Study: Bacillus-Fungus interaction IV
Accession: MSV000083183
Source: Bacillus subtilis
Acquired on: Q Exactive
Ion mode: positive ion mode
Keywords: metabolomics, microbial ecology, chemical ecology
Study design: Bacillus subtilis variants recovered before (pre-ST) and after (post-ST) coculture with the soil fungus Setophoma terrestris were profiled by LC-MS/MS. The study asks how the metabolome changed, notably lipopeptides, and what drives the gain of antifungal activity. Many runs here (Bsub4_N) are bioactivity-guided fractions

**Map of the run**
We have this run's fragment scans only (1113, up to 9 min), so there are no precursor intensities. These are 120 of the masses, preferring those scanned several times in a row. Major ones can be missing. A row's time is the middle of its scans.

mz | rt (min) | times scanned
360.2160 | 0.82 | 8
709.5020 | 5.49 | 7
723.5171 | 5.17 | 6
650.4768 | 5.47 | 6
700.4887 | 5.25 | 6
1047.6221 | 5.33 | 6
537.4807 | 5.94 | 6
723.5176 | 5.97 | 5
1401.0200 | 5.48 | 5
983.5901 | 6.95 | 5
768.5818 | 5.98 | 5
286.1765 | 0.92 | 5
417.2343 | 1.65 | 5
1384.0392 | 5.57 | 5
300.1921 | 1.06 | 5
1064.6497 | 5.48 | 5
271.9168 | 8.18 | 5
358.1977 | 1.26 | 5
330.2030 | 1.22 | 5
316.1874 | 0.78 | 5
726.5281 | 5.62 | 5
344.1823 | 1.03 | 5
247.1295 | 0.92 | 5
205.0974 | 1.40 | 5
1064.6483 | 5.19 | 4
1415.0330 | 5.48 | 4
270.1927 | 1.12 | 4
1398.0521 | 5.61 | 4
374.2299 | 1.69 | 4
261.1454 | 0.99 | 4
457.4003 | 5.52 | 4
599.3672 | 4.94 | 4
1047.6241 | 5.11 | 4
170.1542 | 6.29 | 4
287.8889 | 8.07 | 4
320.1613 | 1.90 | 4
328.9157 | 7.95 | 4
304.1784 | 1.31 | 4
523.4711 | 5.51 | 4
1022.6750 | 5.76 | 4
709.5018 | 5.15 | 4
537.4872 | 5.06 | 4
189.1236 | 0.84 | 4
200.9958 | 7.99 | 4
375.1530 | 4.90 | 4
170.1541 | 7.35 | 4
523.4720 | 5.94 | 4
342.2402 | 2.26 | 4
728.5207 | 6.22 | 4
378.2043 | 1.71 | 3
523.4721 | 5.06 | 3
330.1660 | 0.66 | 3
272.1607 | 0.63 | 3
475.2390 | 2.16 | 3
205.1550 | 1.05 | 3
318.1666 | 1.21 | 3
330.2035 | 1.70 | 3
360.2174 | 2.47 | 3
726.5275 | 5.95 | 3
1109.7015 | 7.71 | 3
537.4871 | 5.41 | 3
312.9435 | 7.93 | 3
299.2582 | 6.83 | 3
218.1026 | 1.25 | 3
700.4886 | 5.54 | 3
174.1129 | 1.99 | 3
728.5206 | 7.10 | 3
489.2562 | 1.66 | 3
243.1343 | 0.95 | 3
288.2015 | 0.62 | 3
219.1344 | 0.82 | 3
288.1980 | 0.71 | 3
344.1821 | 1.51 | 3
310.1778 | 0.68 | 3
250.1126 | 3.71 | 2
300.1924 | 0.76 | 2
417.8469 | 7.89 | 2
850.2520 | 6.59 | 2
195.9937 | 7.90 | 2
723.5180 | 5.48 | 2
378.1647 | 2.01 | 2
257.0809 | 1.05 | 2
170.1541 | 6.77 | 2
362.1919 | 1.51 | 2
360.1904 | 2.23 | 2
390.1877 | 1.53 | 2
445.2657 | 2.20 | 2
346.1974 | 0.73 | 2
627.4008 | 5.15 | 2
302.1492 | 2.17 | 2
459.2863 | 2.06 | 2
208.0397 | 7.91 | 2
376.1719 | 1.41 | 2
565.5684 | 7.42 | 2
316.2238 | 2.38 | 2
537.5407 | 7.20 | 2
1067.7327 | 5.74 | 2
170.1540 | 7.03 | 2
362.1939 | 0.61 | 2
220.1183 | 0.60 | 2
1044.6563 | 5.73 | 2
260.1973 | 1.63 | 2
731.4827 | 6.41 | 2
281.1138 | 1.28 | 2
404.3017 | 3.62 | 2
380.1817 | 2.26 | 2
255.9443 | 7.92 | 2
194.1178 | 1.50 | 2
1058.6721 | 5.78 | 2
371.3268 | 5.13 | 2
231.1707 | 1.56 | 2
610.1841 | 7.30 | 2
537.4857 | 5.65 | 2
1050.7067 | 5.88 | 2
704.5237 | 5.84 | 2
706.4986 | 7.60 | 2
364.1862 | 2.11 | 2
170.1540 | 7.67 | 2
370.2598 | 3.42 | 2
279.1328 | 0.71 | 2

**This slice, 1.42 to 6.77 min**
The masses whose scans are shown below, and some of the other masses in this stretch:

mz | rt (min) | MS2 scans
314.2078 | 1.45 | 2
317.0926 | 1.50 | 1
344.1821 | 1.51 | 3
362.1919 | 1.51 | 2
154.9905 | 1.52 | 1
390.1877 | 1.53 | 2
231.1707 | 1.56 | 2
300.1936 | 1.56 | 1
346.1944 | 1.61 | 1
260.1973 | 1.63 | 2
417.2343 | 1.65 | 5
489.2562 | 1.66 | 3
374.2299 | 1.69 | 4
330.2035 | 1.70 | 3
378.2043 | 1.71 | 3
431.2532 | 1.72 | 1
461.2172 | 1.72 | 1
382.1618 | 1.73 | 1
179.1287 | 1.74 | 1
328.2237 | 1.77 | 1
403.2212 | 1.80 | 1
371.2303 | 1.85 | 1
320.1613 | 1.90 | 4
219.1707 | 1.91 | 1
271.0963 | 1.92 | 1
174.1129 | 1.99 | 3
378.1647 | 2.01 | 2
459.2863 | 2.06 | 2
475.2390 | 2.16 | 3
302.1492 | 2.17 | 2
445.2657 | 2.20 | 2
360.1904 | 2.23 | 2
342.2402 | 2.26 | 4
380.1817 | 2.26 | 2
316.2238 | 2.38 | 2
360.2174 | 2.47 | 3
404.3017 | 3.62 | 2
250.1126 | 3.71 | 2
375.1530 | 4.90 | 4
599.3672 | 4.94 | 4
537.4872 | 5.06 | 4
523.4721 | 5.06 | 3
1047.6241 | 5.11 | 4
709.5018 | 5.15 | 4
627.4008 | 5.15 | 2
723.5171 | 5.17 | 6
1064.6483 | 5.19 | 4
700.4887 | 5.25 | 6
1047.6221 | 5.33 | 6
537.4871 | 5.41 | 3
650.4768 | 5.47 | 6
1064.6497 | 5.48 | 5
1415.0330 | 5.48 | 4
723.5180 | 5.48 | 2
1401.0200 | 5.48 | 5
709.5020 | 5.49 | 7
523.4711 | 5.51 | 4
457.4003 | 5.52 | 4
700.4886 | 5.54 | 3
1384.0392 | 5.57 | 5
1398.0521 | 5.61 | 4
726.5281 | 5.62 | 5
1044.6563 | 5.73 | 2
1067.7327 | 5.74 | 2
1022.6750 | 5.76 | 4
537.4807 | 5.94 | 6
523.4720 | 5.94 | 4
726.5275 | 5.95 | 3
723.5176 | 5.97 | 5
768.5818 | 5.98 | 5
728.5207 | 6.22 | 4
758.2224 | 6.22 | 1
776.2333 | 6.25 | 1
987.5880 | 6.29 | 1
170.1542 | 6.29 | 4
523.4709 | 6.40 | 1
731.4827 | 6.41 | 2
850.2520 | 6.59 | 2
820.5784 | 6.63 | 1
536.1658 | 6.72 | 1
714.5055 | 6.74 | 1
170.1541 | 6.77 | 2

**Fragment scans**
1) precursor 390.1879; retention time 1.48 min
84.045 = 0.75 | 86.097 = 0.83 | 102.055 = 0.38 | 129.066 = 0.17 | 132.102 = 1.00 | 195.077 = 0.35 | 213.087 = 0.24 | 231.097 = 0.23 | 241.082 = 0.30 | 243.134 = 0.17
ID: Tentatively Glu-Glu-Leu, CC(C)CC(NC(=O)C(CCC(=O)O)NC(=O)C(N)CCC(=O)O)C(=O)O or a related isomer (C16H27N3O8, [M+H]+). Confidence 0.52.
Chance of each structure for C16H27N3O8 [M+H]+:
- Glu-Glu-Leu, CC(C)CC(NC(=O)C(CCC(=O)O)NC(=O)C(N)CCC(=O)O)C(=O)O: 34%
- Glu-Glu-Ile, CCC(C)C(NC(=O)C(CCC(=O)O)NC(=O)C(N)CCC(=O)O)C(=O)O: 10%
- none of these: 56%
Fragment ions:
- 84.045 = C4H6NO+
- 86.097 = C5H12N+
- 102.055 = C4H8NO2+
- 129.066 = C5H9N2O2+
- 132.102 = C6H14NO2+
- 195.077 = C9H11N2O3+
- 213.087 = C9H13N2O4+
- 231.097 = C9H15N2O5+
- 241.082 = C10H13N2O5+
- 243.134 = C11H19N2O4+

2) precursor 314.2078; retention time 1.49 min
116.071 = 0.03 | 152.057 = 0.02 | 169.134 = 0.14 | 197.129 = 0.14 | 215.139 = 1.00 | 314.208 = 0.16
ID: Likely Val-Pro-Val, CC(C)C(N)C(=O)N1CCCC1C(=O)NC(C(=O)O)C(C)C or a close isomer (C15H27N3O4, [M+H]+). Confidence 0.71.
Fragment ions:
- 169.134 = C9H17N2O+
- 197.129 = C10H17N2O2+
- 215.139 = C10H19N2O3+ (C5H9NO lost)
- 314.208 = C15H28N3O4+ precursor

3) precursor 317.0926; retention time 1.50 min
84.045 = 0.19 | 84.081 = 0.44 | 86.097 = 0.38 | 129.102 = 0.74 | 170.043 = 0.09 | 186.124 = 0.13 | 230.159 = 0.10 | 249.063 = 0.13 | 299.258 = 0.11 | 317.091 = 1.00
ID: By mass alone: 86.097 C5H12N+, 84.081 C5H10N+, 84.045 C4H6NO+. Possible markers: 86.097 (leucine or isoleucine immonium), 84.081 (lysine or pipecolate immonium), 84.045 (glutamate or glutamine fragment).

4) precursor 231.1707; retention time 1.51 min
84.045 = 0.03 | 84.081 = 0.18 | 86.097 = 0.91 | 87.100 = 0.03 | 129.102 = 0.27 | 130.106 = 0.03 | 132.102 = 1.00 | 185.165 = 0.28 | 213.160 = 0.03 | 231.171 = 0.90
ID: Likely formula C11H22N2O3 ([M+H]+, ion C11H23N2O3+). Confidence 0.98.
Chance of each structure for C11H22N2O3 [M+H]+:
- Valylleucine, CC(C)CC(NC(=O)C(N)C(C)C)C(=O)O: 25%
- ValylIsoleucine, CCC(C)C(NC(=O)C(N)C(C)C)C(=O)O: 11%
- Leucylvaline, CC(C)CC(N)C(=O)NC(C(=O)O)C(C)C: 4%
- none of these: 60%
Fragment ions:
- 84.081 = C5H10N+
- 86.097 = C5H12N+
- 129.102 = C6H13N2O+
- 132.102 = C6H14NO2+ (C5H9NO lost)
- 185.165 = C10H21N2O+ (CH2O2 lost)
- 231.171 = C11H23N2O3+ precursor

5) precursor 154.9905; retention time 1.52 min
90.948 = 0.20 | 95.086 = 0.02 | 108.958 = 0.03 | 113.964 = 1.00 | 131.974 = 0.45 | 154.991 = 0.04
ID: Likely inorganic or metal-containing ion. Confidence 0.80.

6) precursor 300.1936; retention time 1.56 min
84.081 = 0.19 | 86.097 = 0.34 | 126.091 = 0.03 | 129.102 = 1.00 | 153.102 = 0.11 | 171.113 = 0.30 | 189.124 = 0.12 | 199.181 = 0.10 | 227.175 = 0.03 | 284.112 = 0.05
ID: Best ion formula, uncertain: C14H26N3O4+. A better scan would help confirm this. Confidence 0.51.
Fragment ions:
- 84.081 = C5H10N+
- 86.097 = C5H12N+
- 129.102 = C6H13N2O+
- 153.102 = C8H13N2O+
- 171.113 = C8H15N2O2+
- 189.124 = C8H17N2O3+
- 199.181 = C11H23N2O+

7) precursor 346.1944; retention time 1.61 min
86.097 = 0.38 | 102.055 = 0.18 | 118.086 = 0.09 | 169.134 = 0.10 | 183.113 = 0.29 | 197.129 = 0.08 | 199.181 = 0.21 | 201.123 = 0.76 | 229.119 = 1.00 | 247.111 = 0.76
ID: By mass alone: 118.086 C5H12NO2+, 102.055 C4H8NO2+, 86.097 C5H12N+. Possible markers: 86.097 (leucine or isoleucine immonium).

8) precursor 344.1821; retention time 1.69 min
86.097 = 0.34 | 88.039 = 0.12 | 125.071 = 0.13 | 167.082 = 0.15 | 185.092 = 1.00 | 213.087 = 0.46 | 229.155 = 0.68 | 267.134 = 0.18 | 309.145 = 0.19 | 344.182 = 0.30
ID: Tentatively Asp-Pro-Ile, CCC(C)C(NC(=O)C1CCCN1C(=O)C(N)CC(=O)O)C(=O)O or a related isomer (C15H25N3O6, [M+H]+). Confidence 0.52.
Chance of each structure for C15H25N3O6 [M+H]+:
- Asp-Pro-Ile, CCC(C)C(NC(=O)C1CCCN1C(=O)C(N)CC(=O)O)C(=O)O: 34%
- Asp-Pro-Leu, CC(C)CC(NC(=O)C1CCCN1C(=O)C(N)CC(=O)O)C(=O)O: 16%
- none of these: 50%
Fragment ions:
- 86.097 = C5H12N+
- 88.039 = C3H6NO2+
- 125.071 = C6H9N2O+
- 167.082 = C8H11N2O2+
- 185.092 = C8H13N2O3+
- 213.087 = C9H13N2O4+
- 229.155 = C11H21N2O3+
- 267.134 = C13H19N2O4+ (C2H7NO2 lost)
- 309.145 = C15H21N2O5+ (H2O + NH3 lost)
- 344.182 = C15H26N3O6+ precursor

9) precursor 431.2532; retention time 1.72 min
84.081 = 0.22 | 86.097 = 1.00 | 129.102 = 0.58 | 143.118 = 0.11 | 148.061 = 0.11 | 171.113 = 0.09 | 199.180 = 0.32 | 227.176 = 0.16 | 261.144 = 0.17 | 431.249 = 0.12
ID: Likely formula C19H34N4O7 ([M+H]+, ion C19H35N4O7+). Confidence 0.79.
Fragment ions:
- 84.081 = C5H10N+
- 86.097 = C5H12N+
- 129.102 = C6H13N2O+
- 143.118 = C7H15N2O+
- 148.061 = C5H10NO4+
- 171.113 = C8H15N2O2+
- 199.180 = C11H23N2O+
- 227.176 = C12H23N2O2+
- 261.144 = C11H21N2O5+
- 431.249 = C19H35N4O7+ precursor

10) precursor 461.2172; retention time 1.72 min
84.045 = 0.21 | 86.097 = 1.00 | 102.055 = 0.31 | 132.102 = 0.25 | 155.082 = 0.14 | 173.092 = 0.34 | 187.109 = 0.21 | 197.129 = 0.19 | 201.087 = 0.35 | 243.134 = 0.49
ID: By mass alone: 173.092 C7H13N2O3+, 155.082 C7H11N2O2+, 132.102 C6H14NO2+, 102.055 C4H8NO2+, 86.097 C5H12N+, 84.045 C4H6NO+. Possible markers: 86.097 (leucine or isoleucine immonium), 84.045 (glutamate or glutamine fragment). Candidate ion formulas, none certain: C19H34N4O7P+ 0.09.

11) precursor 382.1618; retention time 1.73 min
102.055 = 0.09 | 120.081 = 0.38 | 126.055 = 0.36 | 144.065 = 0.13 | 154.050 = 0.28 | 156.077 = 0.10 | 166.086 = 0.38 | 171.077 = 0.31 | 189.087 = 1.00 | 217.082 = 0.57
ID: Likely Ser-Glu-Phe, NC(CO)C(=O)NC(CCC(=O)O)C(=O)NC(Cc1ccccc1)C(=O)O or a close isomer (C17H23N3O7, [M+H]+). Confidence 0.75.
Fragment ions:
- 102.055 = C4H8NO2+
- 120.081 = C8H10N+
- 126.055 = C6H8NO2+
- 144.065 = C6H10NO3+
- 154.050 = C7H8NO3+
- 156.077 = C6H10N3O2+
- 166.086 = C9H12NO2+
- 171.077 = C7H11N2O3+
- 189.087 = C7H13N2O4+
- 217.082 = C8H13N2O5+

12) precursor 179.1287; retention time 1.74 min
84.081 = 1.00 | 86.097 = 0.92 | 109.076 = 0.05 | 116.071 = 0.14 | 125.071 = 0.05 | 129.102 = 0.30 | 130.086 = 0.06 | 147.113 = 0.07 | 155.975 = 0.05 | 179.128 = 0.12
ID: By mass alone: 86.097 C5H12N+, 84.081 C5H10N+. Possible markers: 86.097 (leucine or isoleucine immonium), 84.081 (lysine or pipecolate immonium).

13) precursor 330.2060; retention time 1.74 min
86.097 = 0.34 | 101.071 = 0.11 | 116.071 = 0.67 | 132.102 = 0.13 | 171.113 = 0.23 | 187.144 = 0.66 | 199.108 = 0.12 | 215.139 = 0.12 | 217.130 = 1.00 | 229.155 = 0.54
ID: By mass alone: 116.071 C5H10NO2+, 101.071 C4H9N2O+, 86.097 C5H12N+. Possible markers: 86.097 (leucine or isoleucine immonium).

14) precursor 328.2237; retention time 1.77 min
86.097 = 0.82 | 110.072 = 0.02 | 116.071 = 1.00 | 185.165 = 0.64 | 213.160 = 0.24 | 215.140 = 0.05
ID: Likely formula C16H29N3O4 ([M+H]+, ion C16H30N3O4+). Confidence 0.97.
Chance of each structure for C16H29N3O4 [M+H]+:
- Ile-Val-Pro, CCC(C)C(N)C(=O)NC(C(=O)N1CCCC1C(=O)O)C(C)C: 10%
- Val-Ile-Pro, CCC(C)C(NC(=O)C(N)C(C)C)C(=O)N1CCCC1C(=O)O: 8%
- Leu-Val-Pro, CC(C)CC(N)C(=O)NC(C(=O)N1CCCC1C(=O)O)C(C)C: 6%
- Val-Leu-Pro, CC(C)CC(NC(=O)C(N)C(C)C)C(=O)N1CCCC1C(=O)O: 4%
- none of these: 72%
Fragment ions:
- 86.097 = C5H12N+
- 116.071 = C5H10NO2+
- 185.165 = C10H21N2O+
- 213.160 = C11H21N2O2+
- 215.140 = C10H19N2O3+

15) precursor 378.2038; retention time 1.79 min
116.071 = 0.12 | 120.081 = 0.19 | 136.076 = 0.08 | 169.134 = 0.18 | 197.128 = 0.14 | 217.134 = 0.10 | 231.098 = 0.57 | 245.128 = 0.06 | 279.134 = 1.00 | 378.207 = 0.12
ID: Tentatively Val-Pro-Tyr, CC(C)C(N)C(=O)N1CCCC1C(=O)NC(Cc1ccc(O)cc1)C(=O)O or a related isomer (C19H27N3O5, [M+H]+). Confidence 0.67. Class: Carboxylic acids and derivatives.
Fragment ions:
- 116.071 = C5H10NO2+
- 120.081 = C8H10N+
- 136.076 = C8H10NO+
- 169.134 = C9H17N2O+
- 197.128 = C10H17N2O2+
- 217.134 = C13H17N2O+
- 231.098 = C9H15N2O5+
- 245.128 = C14H17N2O2+
- 279.134 = C14H19N2O4+ (C5H9NO lost)
- 378.207 = C19H28N3O5+ precursor

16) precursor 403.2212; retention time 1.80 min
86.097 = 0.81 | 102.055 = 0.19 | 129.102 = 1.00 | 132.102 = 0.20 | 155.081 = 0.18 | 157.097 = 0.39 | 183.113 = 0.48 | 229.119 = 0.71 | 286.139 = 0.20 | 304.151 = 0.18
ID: Best ion formula, uncertain: C17H31N4O7+. A better scan would help confirm this. Confidence 0.66.
Fragment ions:
- 86.097 = C5H12N+
- 102.055 = C4H8NO2+
- 129.102 = C6H13N2O+
- 132.102 = C6H14NO2+
- 155.081 = C7H11N2O2+
- 157.097 = C7H13N2O2+
- 183.113 = C9H15N2O2+
- 229.119 = C10H17N2O4+
- 286.139 = C12H20N3O5+
- 304.151 = C12H22N3O6+ (C5H9NO lost)

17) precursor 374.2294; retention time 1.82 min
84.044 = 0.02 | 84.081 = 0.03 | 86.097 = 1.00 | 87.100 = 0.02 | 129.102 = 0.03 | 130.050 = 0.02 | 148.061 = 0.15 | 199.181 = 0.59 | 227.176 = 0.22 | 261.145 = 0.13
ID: Tentatively Ile-Ile-Glu, CCC(C)C(N)C(=O)NC(C(=O)NC(CCC(=O)O)C(=O)O)C(C)CC or a related isomer (C17H31N3O6, [M+H]+). Confidence 0.51.
Chance of each structure for C17H31N3O6 [M+H]+:
- Ile-Ile-Glu, CCC(C)C(N)C(=O)NC(C(=O)NC(CCC(=O)O)C(=O)O)C(C)CC: 17%
- Leu-Leu-Glu, CC(C)CC(N)C(=O)NC(CC(C)C)C(=O)NC(CCC(=O)O)C(=O)O: 10%
- Ile-Leu-Glu, CCC(C)C(N)C(=O)NC(CC(C)C)C(=O)NC(CCC(=O)O)C(=O)O: 7%
- Leu-Ile-Glu, CCC(C)C(NC(=O)C(N)CC(C)C)C(=O)NC(CCC(=O)O)C(=O)O: 5%
- none of these: 61%
Fragment ions:
- 86.097 = C5H12N+
- 148.061 = C5H10NO4+
- 199.181 = C11H23N2O+
- 227.176 = C12H23N2O2+
- 261.145 = C11H21N2O5+

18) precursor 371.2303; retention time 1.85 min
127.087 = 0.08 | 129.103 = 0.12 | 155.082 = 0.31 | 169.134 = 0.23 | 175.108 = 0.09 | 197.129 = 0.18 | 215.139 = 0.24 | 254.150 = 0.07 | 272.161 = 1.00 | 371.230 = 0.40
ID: Likely formula C17H30N4O5 ([M+H]+, ion C17H31N4O5+). Confidence 0.89. Class: Polypeptides.
Chance of each structure for C17H30N4O5 [M+H]+:
- CC(C)C(N)C(=O)NCC(=O)N1CCCC1C(=O)NC(C(=O)O)C(C)C (in silico): 13%
- CC(C)C(N)C(=O)N1CCCC1C(=O)NCC(=O)NC(C(=O)O)C(C)C: 12%
- none of these: 75%
Fragment ions:
- 127.087 = C6H11N2O+
- 129.103 = C6H13N2O+
- 155.082 = C7H11N2O2+
- 169.134 = C9H17N2O+
- 175.108 = C7H15N2O3+
- 197.129 = C10H17N2O2+
- 215.139 = C10H19N2O3+
- 254.150 = C12H20N3O3+
- 272.161 = C12H22N3O4+ (C5H9NO lost)
- 371.230 = C17H31N4O5+ precursor

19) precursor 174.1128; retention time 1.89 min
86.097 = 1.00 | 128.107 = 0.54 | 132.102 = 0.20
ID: Tentatively N-acetyl-l-leucine, CC(=O)NC(CC(C)C)C(=O)O or a related isomer (C8H15NO3, [M+H]+). Confidence 0.63.
Fragment ions:
- 86.097 = C5H12N+ (C3H4O3 lost)
- 128.107 = C7H14NO+ (CH2O2 lost)
- 132.102 = C6H14NO2+ (C2H2O lost)

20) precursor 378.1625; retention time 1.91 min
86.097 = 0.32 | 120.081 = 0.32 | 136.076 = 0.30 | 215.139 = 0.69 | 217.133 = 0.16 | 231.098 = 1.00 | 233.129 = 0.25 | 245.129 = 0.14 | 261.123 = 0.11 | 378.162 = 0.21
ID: By mass alone: 120.081 C8H10N+, 86.097 C5H12N+. Possible markers: 120.081 (phenylalanine immonium), 86.097 (leucine or isoleucine immonium).

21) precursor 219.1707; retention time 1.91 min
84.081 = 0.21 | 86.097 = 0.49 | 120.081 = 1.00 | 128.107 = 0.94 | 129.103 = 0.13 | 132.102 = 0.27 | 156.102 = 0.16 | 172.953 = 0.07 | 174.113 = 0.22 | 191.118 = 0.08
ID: Best ion formula, uncertain: C10H23N2O3+. Confidence 0.60.
Fragment ions:
- 84.081 = C5H10N+
- 86.097 = C5H12N+
- 120.081 = C8H10N+
- 128.107 = C7H14NO+ (C3H9NO2 lost)
- 129.103 = C6H13N2O+ (C4H10O2 lost)
- 132.102 = C6H14NO2+ (C4H9NO lost)
- 156.102 = C8H14NO2+
- 174.113 = C8H16NO3+ (C2H7N lost)

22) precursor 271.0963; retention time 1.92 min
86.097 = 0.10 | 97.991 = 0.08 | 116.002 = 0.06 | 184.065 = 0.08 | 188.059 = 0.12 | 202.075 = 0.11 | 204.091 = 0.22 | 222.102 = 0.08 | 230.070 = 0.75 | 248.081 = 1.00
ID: Likely calcium adduct ion: CaC10H19N2O4+. Confidence 0.57.

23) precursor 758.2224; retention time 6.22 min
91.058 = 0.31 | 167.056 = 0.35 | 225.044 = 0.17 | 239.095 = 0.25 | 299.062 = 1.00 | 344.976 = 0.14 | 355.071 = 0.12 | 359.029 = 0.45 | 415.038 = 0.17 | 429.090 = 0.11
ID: Likely siloxane background ion. Confidence 0.95.

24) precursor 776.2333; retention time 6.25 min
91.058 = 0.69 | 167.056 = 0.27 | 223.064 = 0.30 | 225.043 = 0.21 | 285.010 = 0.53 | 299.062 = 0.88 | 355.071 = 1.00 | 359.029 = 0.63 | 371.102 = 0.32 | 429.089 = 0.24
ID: Likely siloxane background ion. Confidence 0.95.

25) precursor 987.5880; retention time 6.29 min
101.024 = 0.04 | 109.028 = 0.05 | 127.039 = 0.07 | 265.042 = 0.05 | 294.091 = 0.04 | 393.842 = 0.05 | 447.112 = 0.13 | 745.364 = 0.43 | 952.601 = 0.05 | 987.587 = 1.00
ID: By mass alone: 127.039 C6H7O3+, 101.024 C4H5O3+.

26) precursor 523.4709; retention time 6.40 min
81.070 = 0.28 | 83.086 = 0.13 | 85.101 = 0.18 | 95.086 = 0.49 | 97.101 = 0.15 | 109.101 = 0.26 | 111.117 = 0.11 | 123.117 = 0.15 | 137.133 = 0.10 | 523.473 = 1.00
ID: Best ion formula, uncertain: C33H63O4+. Confidence 0.66.
Fragment ions:
- 81.070 = C6H9+
- 83.086 = C6H11+
- 85.101 = C6H13+
- 95.086 = C7H11+
- 97.101 = C7H13+
- 109.101 = C8H13+
- 111.117 = C8H15+
- 123.117 = C9H15+
- 137.133 = C10H17+
- 523.473 = C33H63O4+ precursor

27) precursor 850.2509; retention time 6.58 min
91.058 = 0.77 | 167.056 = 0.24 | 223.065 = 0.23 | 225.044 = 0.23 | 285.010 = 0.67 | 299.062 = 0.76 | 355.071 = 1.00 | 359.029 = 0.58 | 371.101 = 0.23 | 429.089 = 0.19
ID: Likely siloxane background ion. Confidence 0.95.

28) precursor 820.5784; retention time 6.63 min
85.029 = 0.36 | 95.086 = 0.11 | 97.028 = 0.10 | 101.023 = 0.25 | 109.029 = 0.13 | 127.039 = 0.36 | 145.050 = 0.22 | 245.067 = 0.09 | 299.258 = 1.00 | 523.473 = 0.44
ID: By mass alone: 109.029 C6H5O2+, 101.023 C4H5O3+, 95.086 C7H11+, 85.029 C4H5O2+.

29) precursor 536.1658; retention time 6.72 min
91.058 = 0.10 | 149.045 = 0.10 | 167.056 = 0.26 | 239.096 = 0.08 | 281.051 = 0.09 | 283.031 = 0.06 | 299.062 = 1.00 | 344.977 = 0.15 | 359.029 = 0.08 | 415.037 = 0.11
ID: Likely siloxane background ion. Confidence 0.95.

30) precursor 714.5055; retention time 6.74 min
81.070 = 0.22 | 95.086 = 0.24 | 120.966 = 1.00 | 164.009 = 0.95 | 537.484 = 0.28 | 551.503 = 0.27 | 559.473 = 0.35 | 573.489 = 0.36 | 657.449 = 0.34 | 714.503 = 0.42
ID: Ion formula C37H74NNaO8P+; adduct and structure open. Confidence 0.97.
Fragment ions:
- 81.070 = C6H9+
- 95.086 = C7H11+
- 164.009 = C2H8NNaO4P+
- 537.484 = C32H66NaO4+
- 657.449 = C34H67NaO8P+ (C3H7N lost)
- 714.503 = C37H74NNaO8P+ precursor

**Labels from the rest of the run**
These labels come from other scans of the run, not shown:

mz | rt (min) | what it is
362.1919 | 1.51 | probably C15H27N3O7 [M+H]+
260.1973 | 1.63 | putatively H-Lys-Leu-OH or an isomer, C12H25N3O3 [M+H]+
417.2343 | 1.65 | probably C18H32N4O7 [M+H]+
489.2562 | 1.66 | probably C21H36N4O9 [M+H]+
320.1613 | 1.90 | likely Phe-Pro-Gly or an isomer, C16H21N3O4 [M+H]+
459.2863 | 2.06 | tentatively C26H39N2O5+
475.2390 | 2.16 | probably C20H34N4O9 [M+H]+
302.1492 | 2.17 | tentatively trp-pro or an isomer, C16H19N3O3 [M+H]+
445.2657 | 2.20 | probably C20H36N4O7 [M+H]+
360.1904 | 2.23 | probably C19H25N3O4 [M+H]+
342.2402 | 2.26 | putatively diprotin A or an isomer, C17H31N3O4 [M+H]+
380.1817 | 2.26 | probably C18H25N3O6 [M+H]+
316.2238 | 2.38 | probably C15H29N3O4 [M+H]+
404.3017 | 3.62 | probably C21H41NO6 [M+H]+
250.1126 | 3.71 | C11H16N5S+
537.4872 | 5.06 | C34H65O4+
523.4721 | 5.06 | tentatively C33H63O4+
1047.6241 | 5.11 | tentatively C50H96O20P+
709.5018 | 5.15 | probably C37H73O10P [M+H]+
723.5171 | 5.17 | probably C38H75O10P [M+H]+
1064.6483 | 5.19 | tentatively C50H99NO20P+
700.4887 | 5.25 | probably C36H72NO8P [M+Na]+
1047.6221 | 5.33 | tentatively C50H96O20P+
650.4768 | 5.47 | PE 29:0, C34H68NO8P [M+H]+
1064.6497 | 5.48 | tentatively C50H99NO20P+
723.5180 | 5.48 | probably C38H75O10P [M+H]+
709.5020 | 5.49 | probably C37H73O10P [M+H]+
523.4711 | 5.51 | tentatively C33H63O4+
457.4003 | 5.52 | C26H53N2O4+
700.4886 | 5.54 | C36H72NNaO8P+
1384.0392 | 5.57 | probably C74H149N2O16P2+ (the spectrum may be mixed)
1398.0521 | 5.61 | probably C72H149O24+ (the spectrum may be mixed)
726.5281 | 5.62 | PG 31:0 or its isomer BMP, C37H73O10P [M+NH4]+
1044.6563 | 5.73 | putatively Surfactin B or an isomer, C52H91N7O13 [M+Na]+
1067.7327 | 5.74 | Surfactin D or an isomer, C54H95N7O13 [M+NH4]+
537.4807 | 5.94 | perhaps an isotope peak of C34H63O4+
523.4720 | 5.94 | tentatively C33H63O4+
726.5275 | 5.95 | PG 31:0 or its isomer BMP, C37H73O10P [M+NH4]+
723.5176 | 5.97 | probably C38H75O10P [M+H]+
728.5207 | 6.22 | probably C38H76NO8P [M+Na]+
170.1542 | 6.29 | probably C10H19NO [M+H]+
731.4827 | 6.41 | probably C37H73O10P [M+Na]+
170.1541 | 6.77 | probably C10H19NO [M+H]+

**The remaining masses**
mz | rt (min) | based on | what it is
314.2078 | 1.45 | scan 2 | likely Val-Pro-Val or an isomer, C15H27N3O4 [M+H]+
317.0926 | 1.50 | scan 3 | unknown
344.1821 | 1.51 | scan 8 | tentatively Asp-Pro-Ile or an isomer, C15H25N3O6 [M+H]+
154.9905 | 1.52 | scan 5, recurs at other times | probably an inorganic or metal-containing ion (perhaps background, or a peak's tail)
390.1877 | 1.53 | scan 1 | tentatively Glu-Glu-Leu or an isomer, C16H27N3O8 [M+H]+
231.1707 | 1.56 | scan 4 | probably C11H22N2O3 [M+H]+
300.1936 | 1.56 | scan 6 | tentatively C14H26N3O4+
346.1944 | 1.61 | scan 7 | unknown
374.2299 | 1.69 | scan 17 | tentatively Ile-Ile-Glu or an isomer, C17H31N3O6 [M+H]+
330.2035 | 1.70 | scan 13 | unknown
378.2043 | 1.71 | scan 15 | tentatively Val-Pro-Tyr or an isomer, C19H27N3O5 [M+H]+
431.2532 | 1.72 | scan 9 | probably C19H34N4O7 [M+H]+
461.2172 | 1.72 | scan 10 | unknown
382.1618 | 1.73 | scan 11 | likely Ser-Glu-Phe or an isomer, C17H23N3O7 [M+H]+
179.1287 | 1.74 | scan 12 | unknown
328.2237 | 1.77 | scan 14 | probably C16H29N3O4 [M+H]+
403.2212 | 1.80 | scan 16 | tentatively C17H31N4O7+
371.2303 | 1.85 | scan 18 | probably C17H30N4O5 [M+H]+
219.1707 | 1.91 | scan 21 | tentatively C10H23N2O3+
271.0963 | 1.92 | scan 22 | probably a calcium adduct ion
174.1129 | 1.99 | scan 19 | tentatively N-acetyl-l-leucine or an isomer, C8H15NO3 [M+H]+
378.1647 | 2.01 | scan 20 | unknown
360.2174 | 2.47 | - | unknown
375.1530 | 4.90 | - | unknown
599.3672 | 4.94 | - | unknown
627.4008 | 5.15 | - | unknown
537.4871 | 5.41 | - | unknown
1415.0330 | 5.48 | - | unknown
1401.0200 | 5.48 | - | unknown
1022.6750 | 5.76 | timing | probably [M+H]+ of the molecule that gives 1044.6563 (putatively Surfactin B or an isomer)
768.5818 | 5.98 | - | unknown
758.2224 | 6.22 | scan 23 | probably a siloxane background ion
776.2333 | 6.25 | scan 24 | probably a siloxane background ion
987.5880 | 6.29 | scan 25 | unknown
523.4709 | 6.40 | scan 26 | tentatively C33H63O4+
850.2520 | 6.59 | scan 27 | probably a siloxane background ion
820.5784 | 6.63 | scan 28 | unknown
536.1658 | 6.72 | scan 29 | probably a siloxane background ion
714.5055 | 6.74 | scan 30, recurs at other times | C37H74NNaO8P+ (perhaps background, or a peak's tail)

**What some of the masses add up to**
- At 5.73 min, 2 masses probably come from one molecule, putatively Surfactin B or an isomer (C52H91N7O13): 1044.6563 [M+Na]+ and 1022.6750 [M+H]+.